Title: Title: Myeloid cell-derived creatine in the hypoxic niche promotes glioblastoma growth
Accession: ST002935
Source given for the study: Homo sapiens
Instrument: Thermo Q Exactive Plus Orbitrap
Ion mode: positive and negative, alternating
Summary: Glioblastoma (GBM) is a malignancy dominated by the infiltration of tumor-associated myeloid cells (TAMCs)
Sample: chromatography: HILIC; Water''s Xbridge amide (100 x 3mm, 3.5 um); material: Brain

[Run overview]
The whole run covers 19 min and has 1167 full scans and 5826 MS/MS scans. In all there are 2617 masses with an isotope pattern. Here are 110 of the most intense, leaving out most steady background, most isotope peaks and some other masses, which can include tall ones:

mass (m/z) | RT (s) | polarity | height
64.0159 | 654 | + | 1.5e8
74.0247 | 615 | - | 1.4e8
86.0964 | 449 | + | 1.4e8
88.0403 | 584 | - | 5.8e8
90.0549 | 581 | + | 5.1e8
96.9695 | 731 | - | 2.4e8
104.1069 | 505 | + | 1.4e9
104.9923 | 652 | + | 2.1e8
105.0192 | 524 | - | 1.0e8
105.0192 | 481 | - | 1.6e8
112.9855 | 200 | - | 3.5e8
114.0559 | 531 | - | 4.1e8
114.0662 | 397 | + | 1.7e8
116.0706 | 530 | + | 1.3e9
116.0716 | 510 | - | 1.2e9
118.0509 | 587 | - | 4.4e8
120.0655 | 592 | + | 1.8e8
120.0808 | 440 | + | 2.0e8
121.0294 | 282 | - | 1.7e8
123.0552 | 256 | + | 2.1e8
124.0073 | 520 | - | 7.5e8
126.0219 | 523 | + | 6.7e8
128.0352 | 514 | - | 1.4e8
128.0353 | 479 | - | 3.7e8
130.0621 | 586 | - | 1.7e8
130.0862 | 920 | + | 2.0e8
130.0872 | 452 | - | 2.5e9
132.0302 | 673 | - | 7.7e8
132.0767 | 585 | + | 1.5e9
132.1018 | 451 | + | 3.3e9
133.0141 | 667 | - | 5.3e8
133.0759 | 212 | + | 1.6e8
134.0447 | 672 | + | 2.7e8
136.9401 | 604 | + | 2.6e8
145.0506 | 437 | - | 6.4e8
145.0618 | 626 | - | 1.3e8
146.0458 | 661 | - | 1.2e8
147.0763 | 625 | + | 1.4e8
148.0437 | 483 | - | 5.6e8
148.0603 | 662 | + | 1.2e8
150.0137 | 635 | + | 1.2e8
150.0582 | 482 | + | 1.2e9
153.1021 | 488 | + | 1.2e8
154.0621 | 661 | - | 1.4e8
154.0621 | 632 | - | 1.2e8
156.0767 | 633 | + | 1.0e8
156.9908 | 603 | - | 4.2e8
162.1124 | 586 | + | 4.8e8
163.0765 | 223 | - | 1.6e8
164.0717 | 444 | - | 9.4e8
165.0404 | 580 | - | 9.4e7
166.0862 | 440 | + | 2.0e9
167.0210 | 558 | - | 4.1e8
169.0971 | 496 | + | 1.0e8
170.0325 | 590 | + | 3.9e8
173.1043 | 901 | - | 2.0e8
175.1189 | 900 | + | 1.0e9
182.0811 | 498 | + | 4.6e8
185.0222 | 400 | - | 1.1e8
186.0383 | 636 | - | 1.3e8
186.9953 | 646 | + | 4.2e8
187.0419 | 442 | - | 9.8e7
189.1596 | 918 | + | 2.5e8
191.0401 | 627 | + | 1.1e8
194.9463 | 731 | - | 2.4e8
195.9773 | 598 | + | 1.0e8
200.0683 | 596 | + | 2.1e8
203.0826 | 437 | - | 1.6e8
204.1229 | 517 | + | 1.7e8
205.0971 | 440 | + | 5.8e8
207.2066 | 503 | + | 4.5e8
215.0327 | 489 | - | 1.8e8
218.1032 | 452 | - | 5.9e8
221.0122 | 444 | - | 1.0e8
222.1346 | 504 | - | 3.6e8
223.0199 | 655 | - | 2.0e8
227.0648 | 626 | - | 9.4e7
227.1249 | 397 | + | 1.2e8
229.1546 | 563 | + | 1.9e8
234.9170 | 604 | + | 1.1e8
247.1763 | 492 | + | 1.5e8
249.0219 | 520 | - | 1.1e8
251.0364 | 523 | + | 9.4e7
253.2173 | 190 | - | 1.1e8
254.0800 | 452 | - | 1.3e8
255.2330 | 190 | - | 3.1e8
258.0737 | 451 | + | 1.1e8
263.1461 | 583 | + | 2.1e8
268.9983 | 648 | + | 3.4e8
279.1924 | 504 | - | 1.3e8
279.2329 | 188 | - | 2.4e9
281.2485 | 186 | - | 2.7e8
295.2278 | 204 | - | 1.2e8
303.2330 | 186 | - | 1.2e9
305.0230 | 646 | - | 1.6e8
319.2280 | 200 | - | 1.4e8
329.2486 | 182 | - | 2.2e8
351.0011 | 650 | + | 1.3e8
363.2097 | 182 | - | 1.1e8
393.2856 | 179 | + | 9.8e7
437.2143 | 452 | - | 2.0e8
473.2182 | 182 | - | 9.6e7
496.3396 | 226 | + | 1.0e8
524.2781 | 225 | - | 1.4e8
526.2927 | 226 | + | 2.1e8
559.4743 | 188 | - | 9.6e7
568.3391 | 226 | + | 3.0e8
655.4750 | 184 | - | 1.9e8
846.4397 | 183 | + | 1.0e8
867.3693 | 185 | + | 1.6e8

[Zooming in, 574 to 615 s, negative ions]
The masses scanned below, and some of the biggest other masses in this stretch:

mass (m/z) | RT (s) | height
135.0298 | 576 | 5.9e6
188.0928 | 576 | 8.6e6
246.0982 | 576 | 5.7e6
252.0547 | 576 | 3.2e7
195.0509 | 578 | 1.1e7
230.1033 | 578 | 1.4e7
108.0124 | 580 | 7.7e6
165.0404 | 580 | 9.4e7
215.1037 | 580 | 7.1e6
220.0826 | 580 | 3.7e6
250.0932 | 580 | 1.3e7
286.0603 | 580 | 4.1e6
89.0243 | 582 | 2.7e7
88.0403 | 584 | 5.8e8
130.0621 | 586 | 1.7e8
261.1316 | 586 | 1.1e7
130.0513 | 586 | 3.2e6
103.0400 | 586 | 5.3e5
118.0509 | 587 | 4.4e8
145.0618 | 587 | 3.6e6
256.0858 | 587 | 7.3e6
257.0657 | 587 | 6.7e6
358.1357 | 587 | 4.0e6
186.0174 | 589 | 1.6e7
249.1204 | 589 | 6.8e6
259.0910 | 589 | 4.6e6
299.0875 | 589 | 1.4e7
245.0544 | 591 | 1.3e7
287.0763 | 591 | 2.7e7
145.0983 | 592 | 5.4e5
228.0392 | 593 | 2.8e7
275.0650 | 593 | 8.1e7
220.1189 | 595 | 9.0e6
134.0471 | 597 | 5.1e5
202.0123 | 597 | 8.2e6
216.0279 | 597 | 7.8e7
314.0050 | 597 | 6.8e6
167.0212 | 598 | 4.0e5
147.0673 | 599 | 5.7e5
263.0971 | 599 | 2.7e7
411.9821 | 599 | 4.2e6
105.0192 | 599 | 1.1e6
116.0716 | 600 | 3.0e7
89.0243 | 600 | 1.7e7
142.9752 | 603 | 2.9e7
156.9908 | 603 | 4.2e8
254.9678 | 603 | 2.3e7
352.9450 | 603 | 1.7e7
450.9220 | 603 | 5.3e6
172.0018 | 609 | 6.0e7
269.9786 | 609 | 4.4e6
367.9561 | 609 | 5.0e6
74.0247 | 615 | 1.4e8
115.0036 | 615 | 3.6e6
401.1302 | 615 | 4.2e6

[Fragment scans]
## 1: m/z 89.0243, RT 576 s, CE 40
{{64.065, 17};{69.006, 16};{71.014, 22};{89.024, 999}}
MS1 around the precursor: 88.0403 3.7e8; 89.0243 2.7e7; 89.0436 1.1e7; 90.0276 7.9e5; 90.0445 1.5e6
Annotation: Ion C3H5O3-, likely [M-H]- of C3H6O3; structure open.

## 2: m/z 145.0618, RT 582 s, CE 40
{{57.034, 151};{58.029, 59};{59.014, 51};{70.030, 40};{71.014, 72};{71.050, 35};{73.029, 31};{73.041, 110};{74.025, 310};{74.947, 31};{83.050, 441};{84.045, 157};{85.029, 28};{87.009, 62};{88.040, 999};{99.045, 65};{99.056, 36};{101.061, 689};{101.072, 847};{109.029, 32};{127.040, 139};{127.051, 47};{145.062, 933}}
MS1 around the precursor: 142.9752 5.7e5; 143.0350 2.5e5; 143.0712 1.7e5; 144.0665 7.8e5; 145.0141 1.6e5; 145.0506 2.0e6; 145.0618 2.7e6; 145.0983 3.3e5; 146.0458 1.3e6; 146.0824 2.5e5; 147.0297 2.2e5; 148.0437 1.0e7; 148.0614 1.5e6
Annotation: Tentative composition C5H9N2O3-. This spectrum alone may not be enough to confirm it. Estimated probability 0.84.
Peak assignments: 145.062: precursor | 127.051: C5H7N2O2- | 101.072: C4H9N2O- | 88.040: C3H6NO2- | 87.009: C3H3O3- | 84.045: C4H6NO- | 74.025: C2H4NO2- | 73.041: C2H5N2O- | 71.014: C3H3O2- | 70.030: C3H4NO- | 59.014: C2H3O2- | 58.029: C2H4NO- | 57.034: C3H5O-

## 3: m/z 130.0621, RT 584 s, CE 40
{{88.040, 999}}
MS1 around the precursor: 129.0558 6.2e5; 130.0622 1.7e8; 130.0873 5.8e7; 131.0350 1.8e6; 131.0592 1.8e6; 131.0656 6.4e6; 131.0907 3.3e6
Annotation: Ion C4H8N3O2-, likely [M-H]- of C4H9N3O2; structure open. Estimated probability 0.86.
Peak assignments: 88.040: C3H6NO2-
Ranked candidates for C4H9N3O2 [M-H]-: Creatine, CN(CC(=O)O)C(=N)N 0.36 | 3-Guanidinopropionic acid, NC(N)=NCCC(=O)O 0.04 | 2-carbamimidamidopropanoic acid, CC(NC(=N)N)C(=O)O 0.03 | none of these 0.57

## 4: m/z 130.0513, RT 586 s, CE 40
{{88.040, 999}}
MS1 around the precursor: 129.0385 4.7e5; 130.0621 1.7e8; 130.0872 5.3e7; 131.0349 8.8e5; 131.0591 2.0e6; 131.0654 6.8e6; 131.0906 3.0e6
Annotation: Tentatively N-acetylalanine, CC(=O)NC(C)C(=O)O or a related isomer (C5H9NO3, [M-H]-). Estimated probability 0.68. The spectrum may be mixed.
Peak assignments: 88.040: C3H6NO2-
Ranked candidates for C5H9NO3 [M-H]-: N-acetylalanine, CC(=O)NC(C)C(=O)O 0.40 | none of these 0.60

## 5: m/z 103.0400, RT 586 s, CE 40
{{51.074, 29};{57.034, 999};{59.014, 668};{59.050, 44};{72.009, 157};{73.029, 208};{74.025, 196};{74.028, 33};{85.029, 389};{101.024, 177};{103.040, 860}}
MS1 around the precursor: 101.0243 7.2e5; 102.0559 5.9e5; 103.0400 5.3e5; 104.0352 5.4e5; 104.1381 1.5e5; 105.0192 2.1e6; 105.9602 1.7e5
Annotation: Ion formula C4H7O3-; adduct and structure open. Estimated probability 1.00.
Peak assignments: 103.040: precursor | 85.029: C4H5O2- | 73.029: C3H5O2- | 59.050: C3H7O- | 59.014: C2H3O2- | 57.034: C3H5O-

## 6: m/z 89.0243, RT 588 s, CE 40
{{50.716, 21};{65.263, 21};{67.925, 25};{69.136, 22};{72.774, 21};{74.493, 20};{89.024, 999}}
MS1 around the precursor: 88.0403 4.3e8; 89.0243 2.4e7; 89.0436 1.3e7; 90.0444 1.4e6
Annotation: Ion formula C3H5O3-; adduct and structure open. This scan alone may not settle the call.

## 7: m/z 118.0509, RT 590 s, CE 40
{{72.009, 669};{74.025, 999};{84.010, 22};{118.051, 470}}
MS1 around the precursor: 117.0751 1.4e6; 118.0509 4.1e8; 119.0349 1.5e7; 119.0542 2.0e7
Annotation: Best structure, with high confidence: threonine, CC(O)C(N)C(=O)O (C4H9NO3, [M-H]-). Estimated probability 0.93.
Peak assignments: 118.051: precursor | 74.025: C2H4NO2- glycinate | 72.009: C2H2NO2-
Ranked candidates for C4H9NO3 [M-H]-: threonine, CC(O)C(N)C(=O)O 0.93 | none of these 0.07

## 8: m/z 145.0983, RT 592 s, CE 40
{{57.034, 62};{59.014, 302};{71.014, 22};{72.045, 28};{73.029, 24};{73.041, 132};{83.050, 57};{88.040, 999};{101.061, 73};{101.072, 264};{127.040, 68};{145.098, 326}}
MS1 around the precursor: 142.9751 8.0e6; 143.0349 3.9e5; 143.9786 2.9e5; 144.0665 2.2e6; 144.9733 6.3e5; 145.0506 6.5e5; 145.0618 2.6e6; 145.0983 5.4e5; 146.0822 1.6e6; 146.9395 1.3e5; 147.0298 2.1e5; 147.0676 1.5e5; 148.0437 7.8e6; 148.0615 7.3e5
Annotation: Ion formula C6H13N2O2-; adduct and structure open. Estimated probability 0.99.
Peak assignments: 145.098: precursor | 101.072: C4H9N2O- | 101.061: C5H9O2- | 88.040: C3H6NO2- | 83.050: C5H7O- | 73.041: C2H5N2O- | 59.014: C2H3O2- | 57.034: C3H5O-

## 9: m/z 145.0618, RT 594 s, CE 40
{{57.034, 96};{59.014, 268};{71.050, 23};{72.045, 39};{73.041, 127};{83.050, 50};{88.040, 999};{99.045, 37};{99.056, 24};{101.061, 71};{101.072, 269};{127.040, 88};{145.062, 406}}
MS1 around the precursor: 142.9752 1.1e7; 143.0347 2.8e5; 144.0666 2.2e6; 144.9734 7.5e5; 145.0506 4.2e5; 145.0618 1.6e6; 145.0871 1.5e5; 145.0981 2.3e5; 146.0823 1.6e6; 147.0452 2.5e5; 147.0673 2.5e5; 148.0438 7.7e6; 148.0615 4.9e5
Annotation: Ion formula C5H9N2O3-; adduct and structure open. Estimated probability 1.00.
Peak assignments: 145.062: precursor | 101.072: C4H9N2O- | 88.040: C3H6NO2- | 73.041: C2H5N2O- | 59.014: C2H3O2- | 57.034: C3H5O-

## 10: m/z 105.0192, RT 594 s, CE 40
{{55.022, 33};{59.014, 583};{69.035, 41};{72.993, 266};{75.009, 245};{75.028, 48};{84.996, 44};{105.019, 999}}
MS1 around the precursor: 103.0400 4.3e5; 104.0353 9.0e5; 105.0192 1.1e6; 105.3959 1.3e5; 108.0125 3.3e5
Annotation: Ion formula C3H5O4-; adduct and structure open. Estimated probability 1.00.
Peak assignments: 105.019: precursor | 75.009: C2H3O3- | 72.993: C2HO3- | 59.014: C2H3O2-

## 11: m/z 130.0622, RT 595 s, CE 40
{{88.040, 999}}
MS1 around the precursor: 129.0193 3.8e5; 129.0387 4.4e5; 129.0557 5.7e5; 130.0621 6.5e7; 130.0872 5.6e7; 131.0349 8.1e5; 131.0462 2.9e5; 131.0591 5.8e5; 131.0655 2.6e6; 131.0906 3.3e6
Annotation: Ion C4H8N3O2-, likely [M-H]- of C4H9N3O2; structure open. This scan alone may not settle the call. Estimated probability 0.80.
Peak assignments: 88.040: C3H6NO2-
Ranked candidates for C4H9N3O2 [M-H]-: Creatine, CN(CC(=O)O)C(=N)N 0.32 | 3-Guanidinopropionic acid, NC(N)=NCCC(=O)O 0.04 | 2-carbamimidamidopropanoic acid, CC(NC(=N)N)C(=O)O 0.03 | none of these 0.61

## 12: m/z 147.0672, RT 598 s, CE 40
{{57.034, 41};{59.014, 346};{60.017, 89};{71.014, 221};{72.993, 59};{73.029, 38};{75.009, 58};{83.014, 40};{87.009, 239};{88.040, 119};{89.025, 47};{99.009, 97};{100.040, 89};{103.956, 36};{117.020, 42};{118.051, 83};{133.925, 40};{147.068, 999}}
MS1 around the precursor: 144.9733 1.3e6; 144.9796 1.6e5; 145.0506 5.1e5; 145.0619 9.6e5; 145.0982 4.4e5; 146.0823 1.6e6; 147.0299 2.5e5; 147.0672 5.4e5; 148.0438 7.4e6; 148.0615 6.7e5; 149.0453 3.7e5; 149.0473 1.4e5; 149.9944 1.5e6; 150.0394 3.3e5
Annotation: Low-mass fragments fit 117.020 C4H5O4-, 89.025 C3H5O3-, 87.009 C3H3O3-, 75.009 C2H3O3-, 73.029 C3H5O2-, 72.993 C2HO3-, 71.014 C3H3O2-, 59.014 C2H3O2-, 57.034 C3H5O-.

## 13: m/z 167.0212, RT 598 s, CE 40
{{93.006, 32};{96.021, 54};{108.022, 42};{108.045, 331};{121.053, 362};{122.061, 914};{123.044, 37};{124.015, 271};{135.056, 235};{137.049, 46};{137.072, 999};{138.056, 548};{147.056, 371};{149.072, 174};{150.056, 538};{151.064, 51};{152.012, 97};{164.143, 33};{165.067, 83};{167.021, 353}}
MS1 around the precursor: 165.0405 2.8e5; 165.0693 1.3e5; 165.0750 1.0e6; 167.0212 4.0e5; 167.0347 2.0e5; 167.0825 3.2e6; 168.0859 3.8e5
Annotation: Low-mass fragments fit 96.021 C3H2N3O-. The spectrum may be mixed.

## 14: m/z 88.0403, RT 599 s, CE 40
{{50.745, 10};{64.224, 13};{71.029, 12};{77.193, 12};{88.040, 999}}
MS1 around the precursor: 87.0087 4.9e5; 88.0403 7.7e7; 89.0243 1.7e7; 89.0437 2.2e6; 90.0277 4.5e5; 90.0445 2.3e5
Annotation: Tentative composition C3H6NO2-. Possibly formed in the source.

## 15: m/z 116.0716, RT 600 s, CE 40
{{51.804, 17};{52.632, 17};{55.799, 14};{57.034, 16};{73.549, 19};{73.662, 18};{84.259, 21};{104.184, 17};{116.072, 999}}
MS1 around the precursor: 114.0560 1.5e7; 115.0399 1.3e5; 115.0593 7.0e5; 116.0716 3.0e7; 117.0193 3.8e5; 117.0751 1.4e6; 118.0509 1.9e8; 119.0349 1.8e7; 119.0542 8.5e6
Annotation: Ion formula C5H10NO2-; adduct and structure open. This scan alone may not settle the call.

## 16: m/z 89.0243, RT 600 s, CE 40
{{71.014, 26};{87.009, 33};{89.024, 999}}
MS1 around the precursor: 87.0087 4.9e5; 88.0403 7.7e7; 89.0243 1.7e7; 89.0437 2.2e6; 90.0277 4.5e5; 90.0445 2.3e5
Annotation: Tentative composition C3H5O3-. This scan alone may not settle the call.

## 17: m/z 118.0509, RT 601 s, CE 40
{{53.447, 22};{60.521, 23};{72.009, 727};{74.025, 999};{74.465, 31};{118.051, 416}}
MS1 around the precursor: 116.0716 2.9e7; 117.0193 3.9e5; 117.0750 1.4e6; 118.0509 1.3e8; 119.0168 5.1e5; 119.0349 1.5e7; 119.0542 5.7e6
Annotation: Best structure, with high confidence: threonine, CC(O)C(N)C(=O)O (C4H9NO3, [M-H]-). Estimated probability 0.93.
Peak assignments: 118.051: precursor | 74.025: C2H4NO2- glycinate | 72.009: C2H2NO2-
Ranked candidates for C4H9NO3 [M-H]-: threonine, CC(O)C(N)C(=O)O 0.93 | none of these 0.07

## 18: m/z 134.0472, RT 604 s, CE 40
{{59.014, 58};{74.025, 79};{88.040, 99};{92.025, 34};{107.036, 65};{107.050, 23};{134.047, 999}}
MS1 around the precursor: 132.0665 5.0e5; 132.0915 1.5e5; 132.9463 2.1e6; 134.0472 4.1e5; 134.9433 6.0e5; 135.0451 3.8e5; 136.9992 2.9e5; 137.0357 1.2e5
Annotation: Ion formula C5H4N5-; adduct and structure open.

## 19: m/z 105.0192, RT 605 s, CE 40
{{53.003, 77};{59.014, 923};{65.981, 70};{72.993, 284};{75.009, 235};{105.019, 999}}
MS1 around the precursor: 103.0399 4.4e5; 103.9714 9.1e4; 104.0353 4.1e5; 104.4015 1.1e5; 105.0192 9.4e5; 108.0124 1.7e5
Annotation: Ion formula C3H5O4-; adduct and structure open. Estimated probability 1.00.
Peak assignments: 105.019: precursor | 75.009: C2H3O3- | 72.993: C2HO3- | 59.014: C2H3O2-

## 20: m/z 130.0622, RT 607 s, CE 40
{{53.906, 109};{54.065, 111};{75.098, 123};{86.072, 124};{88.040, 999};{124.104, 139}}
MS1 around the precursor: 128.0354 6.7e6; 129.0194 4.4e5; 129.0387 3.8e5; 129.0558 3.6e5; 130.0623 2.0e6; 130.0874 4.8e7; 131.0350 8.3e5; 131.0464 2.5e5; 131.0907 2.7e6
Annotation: Ion C4H8N3O2-, likely [M-H]- of C4H9N3O2; structure open. Estimated probability 0.96.
Peak assignments: 88.040: C3H6NO2- | 86.072: C3H8N3-
Ranked candidates for C4H9N3O2 [M-H]-: Creatine, CN(CC(=O)O)C(=N)N 0.35 | none of these 0.65

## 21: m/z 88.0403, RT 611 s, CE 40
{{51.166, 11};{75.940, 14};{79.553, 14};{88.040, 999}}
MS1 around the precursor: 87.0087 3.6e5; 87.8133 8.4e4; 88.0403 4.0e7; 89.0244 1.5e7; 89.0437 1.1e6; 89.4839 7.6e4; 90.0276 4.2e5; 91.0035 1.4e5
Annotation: Tentative composition C3H6NO2-. Possibly formed in the source.

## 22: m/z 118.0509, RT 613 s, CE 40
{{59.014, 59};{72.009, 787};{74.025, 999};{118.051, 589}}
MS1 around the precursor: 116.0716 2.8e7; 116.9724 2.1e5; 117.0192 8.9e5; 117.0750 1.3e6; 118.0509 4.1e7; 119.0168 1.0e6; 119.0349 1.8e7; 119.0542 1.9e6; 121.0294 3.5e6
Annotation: Likely threonine, CC(O)C(N)C(=O)O or a close isomer (C4H9NO3, [M-H]-). Estimated probability 0.70.
Peak assignments: 118.051: precursor | 74.025: C2H4NO2- | 72.009: C2H2NO2- | 59.014: C2H3O2-
Ranked candidates for C4H9NO3 [M-H]-: threonine, CC(O)C(N)C(=O)O 0.49 | 2,3-dihydroxybutanamide, CC(O)C(O)C(N)=O 0.16 | none of these 0.35

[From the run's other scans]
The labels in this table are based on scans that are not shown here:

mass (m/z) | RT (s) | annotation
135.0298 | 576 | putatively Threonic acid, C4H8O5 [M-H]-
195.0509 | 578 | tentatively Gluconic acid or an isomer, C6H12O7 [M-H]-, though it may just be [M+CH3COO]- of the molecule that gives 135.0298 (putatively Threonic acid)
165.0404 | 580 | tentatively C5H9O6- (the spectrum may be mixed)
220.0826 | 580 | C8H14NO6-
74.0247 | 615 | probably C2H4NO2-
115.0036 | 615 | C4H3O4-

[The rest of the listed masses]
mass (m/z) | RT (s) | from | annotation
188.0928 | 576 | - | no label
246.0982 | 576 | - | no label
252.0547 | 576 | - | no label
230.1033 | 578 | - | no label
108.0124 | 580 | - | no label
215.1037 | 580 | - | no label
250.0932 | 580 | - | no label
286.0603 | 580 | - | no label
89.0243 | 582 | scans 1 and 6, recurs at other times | probably C3H6O3 [M-H]- (perhaps background, or a peak's tail)
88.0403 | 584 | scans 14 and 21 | tentatively C3H6NO2-
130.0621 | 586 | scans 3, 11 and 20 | probably C4H9N3O2 [M-H]-
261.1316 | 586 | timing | probably [2M-H]- of the molecule that gives 130.0621 (C4H9N3O2)
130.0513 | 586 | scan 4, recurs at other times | tentatively N-acetylalanine or an isomer, C5H9NO3 [M-H]- (the spectrum may be mixed) (perhaps background, or a peak's tail)
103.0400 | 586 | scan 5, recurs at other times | C4H7O3- (perhaps background, or a peak's tail)
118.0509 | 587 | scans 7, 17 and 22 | threonine, C4H9NO3 [M-H]-
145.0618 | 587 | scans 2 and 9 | tentatively C5H9N2O3-
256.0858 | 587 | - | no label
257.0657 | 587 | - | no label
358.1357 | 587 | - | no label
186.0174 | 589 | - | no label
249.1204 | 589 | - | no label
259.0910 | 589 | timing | probably [2M+Na-2H]- of the molecule that gives 118.0509 (threonine)
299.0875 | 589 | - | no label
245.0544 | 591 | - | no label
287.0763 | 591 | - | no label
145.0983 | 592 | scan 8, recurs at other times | C6H13N2O2- (perhaps background, or a peak's tail)
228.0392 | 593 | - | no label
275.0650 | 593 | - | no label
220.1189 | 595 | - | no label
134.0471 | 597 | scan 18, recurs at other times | probably C5H4N5- (perhaps background, or a peak's tail)
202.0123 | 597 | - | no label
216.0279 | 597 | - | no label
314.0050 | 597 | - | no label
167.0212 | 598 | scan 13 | no label
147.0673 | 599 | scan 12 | no label
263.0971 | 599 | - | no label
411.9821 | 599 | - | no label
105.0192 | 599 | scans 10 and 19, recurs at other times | C3H5O4- (perhaps background, or a peak's tail)
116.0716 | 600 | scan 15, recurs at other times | probably C5H10NO2- (perhaps background, or a peak's tail)
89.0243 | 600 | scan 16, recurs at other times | tentatively C3H5O3- (perhaps background, or a peak's tail)
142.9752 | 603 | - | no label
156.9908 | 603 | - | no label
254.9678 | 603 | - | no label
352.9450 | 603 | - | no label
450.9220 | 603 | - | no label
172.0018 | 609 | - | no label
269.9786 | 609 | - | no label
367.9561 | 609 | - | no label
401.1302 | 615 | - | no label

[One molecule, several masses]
- At 586 s, 2 masses probably come from one molecule, C4H9N3O2: 130.0621 [M-H]- and 261.1316 [2M-H]-.
- At 587 s, 2 masses probably come from one molecule, threonine (C4H9NO3): 118.0509 [M-H]- and 259.0910 [2M+Na-2H]-.